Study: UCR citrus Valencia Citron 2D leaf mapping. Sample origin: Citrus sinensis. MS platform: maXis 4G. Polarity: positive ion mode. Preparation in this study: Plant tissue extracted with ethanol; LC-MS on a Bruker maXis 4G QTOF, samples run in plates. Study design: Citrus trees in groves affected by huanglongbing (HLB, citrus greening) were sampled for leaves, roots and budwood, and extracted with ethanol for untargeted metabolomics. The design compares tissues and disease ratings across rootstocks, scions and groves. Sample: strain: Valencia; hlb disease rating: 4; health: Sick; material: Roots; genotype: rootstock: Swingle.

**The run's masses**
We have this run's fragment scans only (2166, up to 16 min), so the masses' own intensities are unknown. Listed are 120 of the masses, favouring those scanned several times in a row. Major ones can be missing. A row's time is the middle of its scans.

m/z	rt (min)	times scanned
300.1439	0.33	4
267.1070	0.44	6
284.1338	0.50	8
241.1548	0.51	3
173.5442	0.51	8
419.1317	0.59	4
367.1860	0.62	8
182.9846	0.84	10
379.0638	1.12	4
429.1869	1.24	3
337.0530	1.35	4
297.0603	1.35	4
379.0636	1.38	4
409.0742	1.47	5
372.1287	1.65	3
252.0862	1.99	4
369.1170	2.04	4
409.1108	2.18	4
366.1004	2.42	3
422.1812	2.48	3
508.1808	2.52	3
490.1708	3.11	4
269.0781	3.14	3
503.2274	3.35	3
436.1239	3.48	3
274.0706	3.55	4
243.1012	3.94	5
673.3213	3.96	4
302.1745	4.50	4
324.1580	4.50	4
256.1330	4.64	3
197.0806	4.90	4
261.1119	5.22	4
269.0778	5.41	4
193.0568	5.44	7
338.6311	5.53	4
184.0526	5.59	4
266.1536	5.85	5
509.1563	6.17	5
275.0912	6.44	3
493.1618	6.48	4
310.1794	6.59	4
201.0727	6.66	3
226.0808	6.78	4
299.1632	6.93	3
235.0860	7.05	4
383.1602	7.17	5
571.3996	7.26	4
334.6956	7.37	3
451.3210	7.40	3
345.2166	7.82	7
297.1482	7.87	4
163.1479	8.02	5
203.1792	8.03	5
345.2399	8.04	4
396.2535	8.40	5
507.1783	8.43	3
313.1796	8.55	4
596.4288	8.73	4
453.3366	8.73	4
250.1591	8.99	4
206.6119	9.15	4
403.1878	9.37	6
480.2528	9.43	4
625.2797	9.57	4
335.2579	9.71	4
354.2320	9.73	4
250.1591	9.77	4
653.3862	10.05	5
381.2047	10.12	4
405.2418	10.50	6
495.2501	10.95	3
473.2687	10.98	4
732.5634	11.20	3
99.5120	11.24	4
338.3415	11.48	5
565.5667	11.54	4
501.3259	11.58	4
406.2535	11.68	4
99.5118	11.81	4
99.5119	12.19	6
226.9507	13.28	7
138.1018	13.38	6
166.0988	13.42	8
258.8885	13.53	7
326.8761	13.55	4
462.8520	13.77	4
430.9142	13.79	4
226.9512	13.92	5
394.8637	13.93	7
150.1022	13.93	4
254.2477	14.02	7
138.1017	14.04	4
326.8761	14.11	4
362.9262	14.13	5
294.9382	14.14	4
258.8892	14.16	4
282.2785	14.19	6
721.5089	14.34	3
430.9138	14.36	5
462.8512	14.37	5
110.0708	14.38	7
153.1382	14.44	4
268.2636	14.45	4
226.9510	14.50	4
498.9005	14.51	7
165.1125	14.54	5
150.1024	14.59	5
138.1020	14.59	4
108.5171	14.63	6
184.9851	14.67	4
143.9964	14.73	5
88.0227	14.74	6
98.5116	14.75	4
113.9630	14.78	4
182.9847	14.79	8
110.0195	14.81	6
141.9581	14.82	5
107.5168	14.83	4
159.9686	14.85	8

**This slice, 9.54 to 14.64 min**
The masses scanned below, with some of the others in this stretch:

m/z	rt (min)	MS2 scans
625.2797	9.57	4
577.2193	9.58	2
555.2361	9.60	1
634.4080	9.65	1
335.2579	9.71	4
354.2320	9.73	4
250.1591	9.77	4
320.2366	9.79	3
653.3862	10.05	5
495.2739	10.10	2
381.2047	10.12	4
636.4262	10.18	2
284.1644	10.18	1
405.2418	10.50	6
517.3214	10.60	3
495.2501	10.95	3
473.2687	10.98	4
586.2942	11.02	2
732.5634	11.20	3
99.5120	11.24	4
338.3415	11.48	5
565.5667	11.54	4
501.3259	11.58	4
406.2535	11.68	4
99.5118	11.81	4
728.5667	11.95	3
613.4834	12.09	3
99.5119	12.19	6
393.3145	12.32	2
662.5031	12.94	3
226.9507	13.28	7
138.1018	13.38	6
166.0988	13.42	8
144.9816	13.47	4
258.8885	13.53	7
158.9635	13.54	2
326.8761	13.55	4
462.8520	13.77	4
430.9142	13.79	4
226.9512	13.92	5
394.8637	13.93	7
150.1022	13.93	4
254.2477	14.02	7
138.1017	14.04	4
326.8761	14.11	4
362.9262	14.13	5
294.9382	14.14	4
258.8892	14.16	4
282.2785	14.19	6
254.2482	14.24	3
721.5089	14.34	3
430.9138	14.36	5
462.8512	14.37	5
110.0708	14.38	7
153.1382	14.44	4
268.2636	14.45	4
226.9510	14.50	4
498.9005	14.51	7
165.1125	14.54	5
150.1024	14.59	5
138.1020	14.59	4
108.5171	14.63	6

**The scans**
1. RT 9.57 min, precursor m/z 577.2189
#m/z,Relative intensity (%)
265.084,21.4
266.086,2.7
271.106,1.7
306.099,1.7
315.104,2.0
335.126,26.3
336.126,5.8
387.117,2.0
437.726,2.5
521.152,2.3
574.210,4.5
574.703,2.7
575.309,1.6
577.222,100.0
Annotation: Ion C34H34NaO7+, likely [M+Na]+ of C34H34O7; structure open.
Structure candidates for C34H34O7 [M+Na]+, most likely first: C=CC(C)(C)c1c2c3c(c4ccc(=O)oc14)OC(C)(C=Cc1c(OC)ccc4ccc(=O)oc14)CC3CC(C)(C)O2 12%; C=CC(C)(C)c1c2c3c(c4ccc(=O)oc14)OC(C)(C=Cc1cc4ccc(=O)oc4cc1OC)CC3CC(C)(C)O2 (in silico) 7%; none of these 81%
Peak assignments: 577.222 precursor; 521.152 C30H26NaO7+ (loss of C4H8); 387.117 C22H20NaO5+

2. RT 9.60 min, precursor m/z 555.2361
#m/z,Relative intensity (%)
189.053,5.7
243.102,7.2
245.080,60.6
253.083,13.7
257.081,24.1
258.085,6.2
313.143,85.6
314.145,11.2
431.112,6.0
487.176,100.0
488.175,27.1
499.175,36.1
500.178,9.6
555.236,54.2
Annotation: Elutes with scan 1, and together they fit one molecule, C34H34O7, as [M+Na]+ there and [M+H]+ here. So this ion is probably C34H35O7+.
Peak assignments: 555.236 precursor; 499.175 C30H27O7+ (loss of C4H8); 487.176 C29H27O7+ (loss of C5H8); 431.112 C25H19O7+; 313.143 C19H21O4+; 257.081 C15H13O4+; 245.080 C14H13O4+; 243.102 C15H15O3+; 189.053 C11H9O3+

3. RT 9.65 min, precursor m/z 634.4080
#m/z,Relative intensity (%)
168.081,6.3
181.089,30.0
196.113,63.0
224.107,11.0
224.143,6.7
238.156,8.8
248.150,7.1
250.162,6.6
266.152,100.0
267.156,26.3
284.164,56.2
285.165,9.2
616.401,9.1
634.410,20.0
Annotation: Tentative formulas, best first: C34H56N3O8+ 0.15. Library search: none.

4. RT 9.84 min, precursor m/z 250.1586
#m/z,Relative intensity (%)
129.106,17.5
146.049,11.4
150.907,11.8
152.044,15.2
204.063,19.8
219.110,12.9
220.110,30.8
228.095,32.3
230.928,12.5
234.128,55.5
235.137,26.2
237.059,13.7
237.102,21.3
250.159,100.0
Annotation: Ion formula probably C18H20N+. Some main peaks are unassigned, so the spectrum may be mixed.

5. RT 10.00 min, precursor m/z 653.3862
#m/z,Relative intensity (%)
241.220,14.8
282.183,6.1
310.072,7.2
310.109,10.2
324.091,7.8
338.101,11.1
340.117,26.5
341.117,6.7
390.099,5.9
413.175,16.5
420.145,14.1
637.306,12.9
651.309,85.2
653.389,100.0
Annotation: The ion is C33H58NaO11+. This scan alone may not settle the call.

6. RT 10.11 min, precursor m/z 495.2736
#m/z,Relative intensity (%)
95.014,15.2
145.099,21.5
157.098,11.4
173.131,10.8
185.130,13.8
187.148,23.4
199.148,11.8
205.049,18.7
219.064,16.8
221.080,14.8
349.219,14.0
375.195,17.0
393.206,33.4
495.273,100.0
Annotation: Low-mass fragments fit 95.014 C5H3O2+. No confident formula. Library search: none.

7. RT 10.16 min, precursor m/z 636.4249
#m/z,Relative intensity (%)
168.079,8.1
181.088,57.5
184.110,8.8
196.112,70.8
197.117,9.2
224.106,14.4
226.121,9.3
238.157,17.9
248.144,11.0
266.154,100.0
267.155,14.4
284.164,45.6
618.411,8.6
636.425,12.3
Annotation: Tentative formulas, best first: C39H58NO6+ 0.62. Under C39H58NO6+: assigned ions: 618.411 C39H56NO5+, 284.164 C18H22NO2+, 266.154 C18H20NO+, 248.144 C18H18N+, 238.157 C17H20N+, 226.121 C15H16NO+, 224.106 C15H14NO+, 196.112 C14H14N+, 168.079 C12H10N+. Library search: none.

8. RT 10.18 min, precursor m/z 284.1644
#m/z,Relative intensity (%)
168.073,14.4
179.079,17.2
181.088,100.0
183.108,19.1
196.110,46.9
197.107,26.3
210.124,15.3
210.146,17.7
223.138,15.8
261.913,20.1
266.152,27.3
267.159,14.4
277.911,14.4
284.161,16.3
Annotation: Ion C18H22NO2+, likely [M+H]+ of C18H21NO2; structure open. Some main peaks are unassigned, so the spectrum may be mixed.

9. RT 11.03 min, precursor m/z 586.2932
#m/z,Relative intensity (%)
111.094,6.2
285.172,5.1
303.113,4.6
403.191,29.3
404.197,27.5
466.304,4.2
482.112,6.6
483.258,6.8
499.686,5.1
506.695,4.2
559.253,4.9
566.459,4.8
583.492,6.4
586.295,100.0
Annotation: No confident formula. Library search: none.

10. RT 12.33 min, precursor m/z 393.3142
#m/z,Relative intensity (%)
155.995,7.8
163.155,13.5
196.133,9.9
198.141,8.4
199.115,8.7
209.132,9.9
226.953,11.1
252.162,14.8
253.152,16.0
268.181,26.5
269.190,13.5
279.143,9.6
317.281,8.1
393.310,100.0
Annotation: Low-mass fragments fit 163.155 C6H19N4O+. No confident formula. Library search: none.

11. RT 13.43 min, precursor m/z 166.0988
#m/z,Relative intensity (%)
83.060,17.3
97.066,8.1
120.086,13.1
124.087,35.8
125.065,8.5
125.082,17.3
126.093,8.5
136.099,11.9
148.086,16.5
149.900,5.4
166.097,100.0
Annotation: Ion formula probably C8H12N3O+. This scan alone may not settle the call.
Peak assignments: 166.097 precursor; 148.086 C8H10N3+ (loss of H2O); 124.087 C6H10N3+ (loss of C2H2O); 97.066 C6H9O+ (loss of C2H3N3); 83.060 C4H7N2+ (loss of C4H5NO)

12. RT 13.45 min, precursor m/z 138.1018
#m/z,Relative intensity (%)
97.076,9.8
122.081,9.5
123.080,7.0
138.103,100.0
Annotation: Ion formula probably C7H12N3+.
Peak assignments: 138.103 precursor; 97.076 C5H9N2+ (loss of C2H3N)

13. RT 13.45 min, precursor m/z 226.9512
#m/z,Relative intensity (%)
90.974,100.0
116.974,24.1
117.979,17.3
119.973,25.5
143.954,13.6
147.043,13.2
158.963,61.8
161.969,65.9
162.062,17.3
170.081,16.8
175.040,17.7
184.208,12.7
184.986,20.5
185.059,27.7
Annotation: Reads as salt cluster ion. This scan alone may not settle the call.

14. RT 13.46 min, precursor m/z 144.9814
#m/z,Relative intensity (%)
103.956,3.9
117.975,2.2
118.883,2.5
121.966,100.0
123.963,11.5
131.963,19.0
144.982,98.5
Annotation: Reads as inorganic or metal-containing ion.

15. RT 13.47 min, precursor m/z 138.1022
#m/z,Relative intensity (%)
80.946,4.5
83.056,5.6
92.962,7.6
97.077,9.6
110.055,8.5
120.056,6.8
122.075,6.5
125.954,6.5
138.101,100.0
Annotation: Ion formula probably C7H12N3+.

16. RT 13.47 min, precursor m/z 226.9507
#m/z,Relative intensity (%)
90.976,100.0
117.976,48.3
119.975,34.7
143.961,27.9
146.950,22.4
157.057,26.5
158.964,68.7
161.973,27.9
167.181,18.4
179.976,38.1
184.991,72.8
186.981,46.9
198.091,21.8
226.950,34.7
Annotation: Reads as salt cluster ion. This scan alone may not settle the call.

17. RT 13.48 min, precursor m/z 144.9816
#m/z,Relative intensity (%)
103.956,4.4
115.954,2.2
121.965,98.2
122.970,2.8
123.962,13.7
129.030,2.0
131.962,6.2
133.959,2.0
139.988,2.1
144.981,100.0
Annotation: Reads as inorganic or metal-containing ion.

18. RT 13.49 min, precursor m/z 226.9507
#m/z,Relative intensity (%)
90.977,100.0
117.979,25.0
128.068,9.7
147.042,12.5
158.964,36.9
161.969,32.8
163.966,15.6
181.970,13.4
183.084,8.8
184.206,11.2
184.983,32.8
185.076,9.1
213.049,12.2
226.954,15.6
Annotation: Reads as salt cluster ion.

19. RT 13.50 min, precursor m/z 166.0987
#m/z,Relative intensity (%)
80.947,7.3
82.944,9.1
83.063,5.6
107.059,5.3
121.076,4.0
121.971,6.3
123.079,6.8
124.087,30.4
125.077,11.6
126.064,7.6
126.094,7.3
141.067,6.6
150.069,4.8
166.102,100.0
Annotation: Losses from the precursor: C2H2O to 124.087, CH3NO to 121.076. No confident formula. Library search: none.

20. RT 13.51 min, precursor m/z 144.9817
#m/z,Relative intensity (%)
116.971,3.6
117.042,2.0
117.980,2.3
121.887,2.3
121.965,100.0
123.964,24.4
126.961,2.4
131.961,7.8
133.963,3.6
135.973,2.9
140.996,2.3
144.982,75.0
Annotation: Reads as inorganic or metal-containing ion.

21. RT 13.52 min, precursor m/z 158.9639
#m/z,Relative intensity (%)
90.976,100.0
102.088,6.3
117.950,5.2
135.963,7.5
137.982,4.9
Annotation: Reads as salt cluster ion. This scan alone may not settle the call.

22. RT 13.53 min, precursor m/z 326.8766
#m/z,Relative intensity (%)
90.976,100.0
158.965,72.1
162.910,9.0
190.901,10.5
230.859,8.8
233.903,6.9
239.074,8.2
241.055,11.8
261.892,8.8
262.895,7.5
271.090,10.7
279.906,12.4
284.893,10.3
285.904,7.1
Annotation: Reads as inorganic or metal-containing ion. This scan alone may not settle the call.

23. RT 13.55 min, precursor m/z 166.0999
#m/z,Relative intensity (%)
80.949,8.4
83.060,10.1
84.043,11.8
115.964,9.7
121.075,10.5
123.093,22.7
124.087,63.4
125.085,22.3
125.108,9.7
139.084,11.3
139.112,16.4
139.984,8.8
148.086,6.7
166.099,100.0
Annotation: Low-mass fragments fit 123.093 C7H11N2+. No confident formula. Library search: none.

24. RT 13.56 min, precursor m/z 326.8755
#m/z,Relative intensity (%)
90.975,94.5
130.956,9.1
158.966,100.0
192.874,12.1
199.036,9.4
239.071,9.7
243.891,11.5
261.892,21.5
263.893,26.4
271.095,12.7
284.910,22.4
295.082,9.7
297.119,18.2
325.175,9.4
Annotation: Reads as inorganic or metal-containing ion. This scan alone may not settle the call.

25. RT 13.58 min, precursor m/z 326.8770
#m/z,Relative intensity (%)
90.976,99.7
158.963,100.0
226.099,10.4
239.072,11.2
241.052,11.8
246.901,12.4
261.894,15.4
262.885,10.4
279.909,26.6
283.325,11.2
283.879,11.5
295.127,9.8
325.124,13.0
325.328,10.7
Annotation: Reads as inorganic or metal-containing ion. This scan alone may not settle the call.

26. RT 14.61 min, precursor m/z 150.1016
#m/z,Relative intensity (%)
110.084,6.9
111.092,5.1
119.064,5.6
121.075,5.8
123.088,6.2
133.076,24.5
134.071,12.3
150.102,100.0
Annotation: Ion C8H12N3+, likely [M+H]+ of C8H11N3; structure open.
Peak assignments: 150.102 precursor; 134.071 C7H8N3+ (loss of CH4); 133.076 C8H9N2+ (loss of NH3); 121.075 C7H9N2+ (loss of CH3N); 111.092 C6H11N2+ (loss of C2HN)

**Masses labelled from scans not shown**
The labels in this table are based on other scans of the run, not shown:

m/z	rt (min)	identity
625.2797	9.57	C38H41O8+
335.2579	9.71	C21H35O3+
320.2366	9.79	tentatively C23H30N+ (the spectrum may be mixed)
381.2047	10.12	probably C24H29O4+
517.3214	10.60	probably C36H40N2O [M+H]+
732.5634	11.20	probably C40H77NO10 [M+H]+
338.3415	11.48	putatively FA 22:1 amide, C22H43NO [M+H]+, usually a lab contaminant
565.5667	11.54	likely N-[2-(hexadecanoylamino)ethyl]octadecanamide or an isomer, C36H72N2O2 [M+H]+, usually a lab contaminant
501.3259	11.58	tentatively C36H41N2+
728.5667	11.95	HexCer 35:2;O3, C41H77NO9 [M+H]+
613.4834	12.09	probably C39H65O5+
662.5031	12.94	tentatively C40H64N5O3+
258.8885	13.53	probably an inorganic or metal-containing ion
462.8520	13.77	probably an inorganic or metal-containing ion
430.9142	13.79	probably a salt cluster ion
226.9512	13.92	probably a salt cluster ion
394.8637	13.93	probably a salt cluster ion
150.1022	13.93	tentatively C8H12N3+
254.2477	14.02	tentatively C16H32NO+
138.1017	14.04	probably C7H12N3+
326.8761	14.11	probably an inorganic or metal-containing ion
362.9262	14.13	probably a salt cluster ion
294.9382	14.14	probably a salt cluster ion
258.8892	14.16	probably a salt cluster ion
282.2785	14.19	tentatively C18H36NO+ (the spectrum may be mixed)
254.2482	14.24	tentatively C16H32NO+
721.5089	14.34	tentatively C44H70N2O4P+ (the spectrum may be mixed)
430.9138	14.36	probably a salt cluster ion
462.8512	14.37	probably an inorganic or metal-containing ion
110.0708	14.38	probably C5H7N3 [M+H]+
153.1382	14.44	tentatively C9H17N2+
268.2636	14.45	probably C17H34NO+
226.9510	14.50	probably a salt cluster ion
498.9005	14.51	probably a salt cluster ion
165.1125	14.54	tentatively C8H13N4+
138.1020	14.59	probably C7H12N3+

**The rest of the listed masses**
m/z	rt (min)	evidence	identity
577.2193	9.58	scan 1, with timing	probably [M+Na]+ of the molecule that gives 555.2361 (C34H34O7)
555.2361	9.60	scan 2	probably C34H34O7 [M+H]+
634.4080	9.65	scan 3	no label
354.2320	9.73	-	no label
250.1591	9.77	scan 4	tentatively C18H20N+ (the spectrum may be mixed)
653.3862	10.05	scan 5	probably C33H58NaO11+
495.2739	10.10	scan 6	no label
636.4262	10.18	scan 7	no label
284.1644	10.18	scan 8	probably C18H21NO2 [M+H]+ (the spectrum may be mixed)
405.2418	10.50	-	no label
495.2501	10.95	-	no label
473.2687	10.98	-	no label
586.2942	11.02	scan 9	no label
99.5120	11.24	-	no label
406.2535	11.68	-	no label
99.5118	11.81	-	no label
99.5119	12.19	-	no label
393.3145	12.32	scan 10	no label
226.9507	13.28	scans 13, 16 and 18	probably a salt cluster ion
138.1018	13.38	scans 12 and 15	tentatively C7H12N3+
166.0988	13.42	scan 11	tentatively C8H12N3O+
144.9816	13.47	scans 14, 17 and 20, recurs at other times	probably an inorganic or metal-containing ion (perhaps background, or a peak's tail)
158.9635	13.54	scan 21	probably a salt cluster ion
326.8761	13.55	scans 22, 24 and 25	probably an inorganic or metal-containing ion
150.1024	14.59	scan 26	probably C8H11N3 [M+H]+
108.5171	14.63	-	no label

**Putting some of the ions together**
- At 9.60 min, 2 masses probably come from one molecule, C34H34O7: 555.2361 [M+H]+ and 577.2193 [M+Na]+.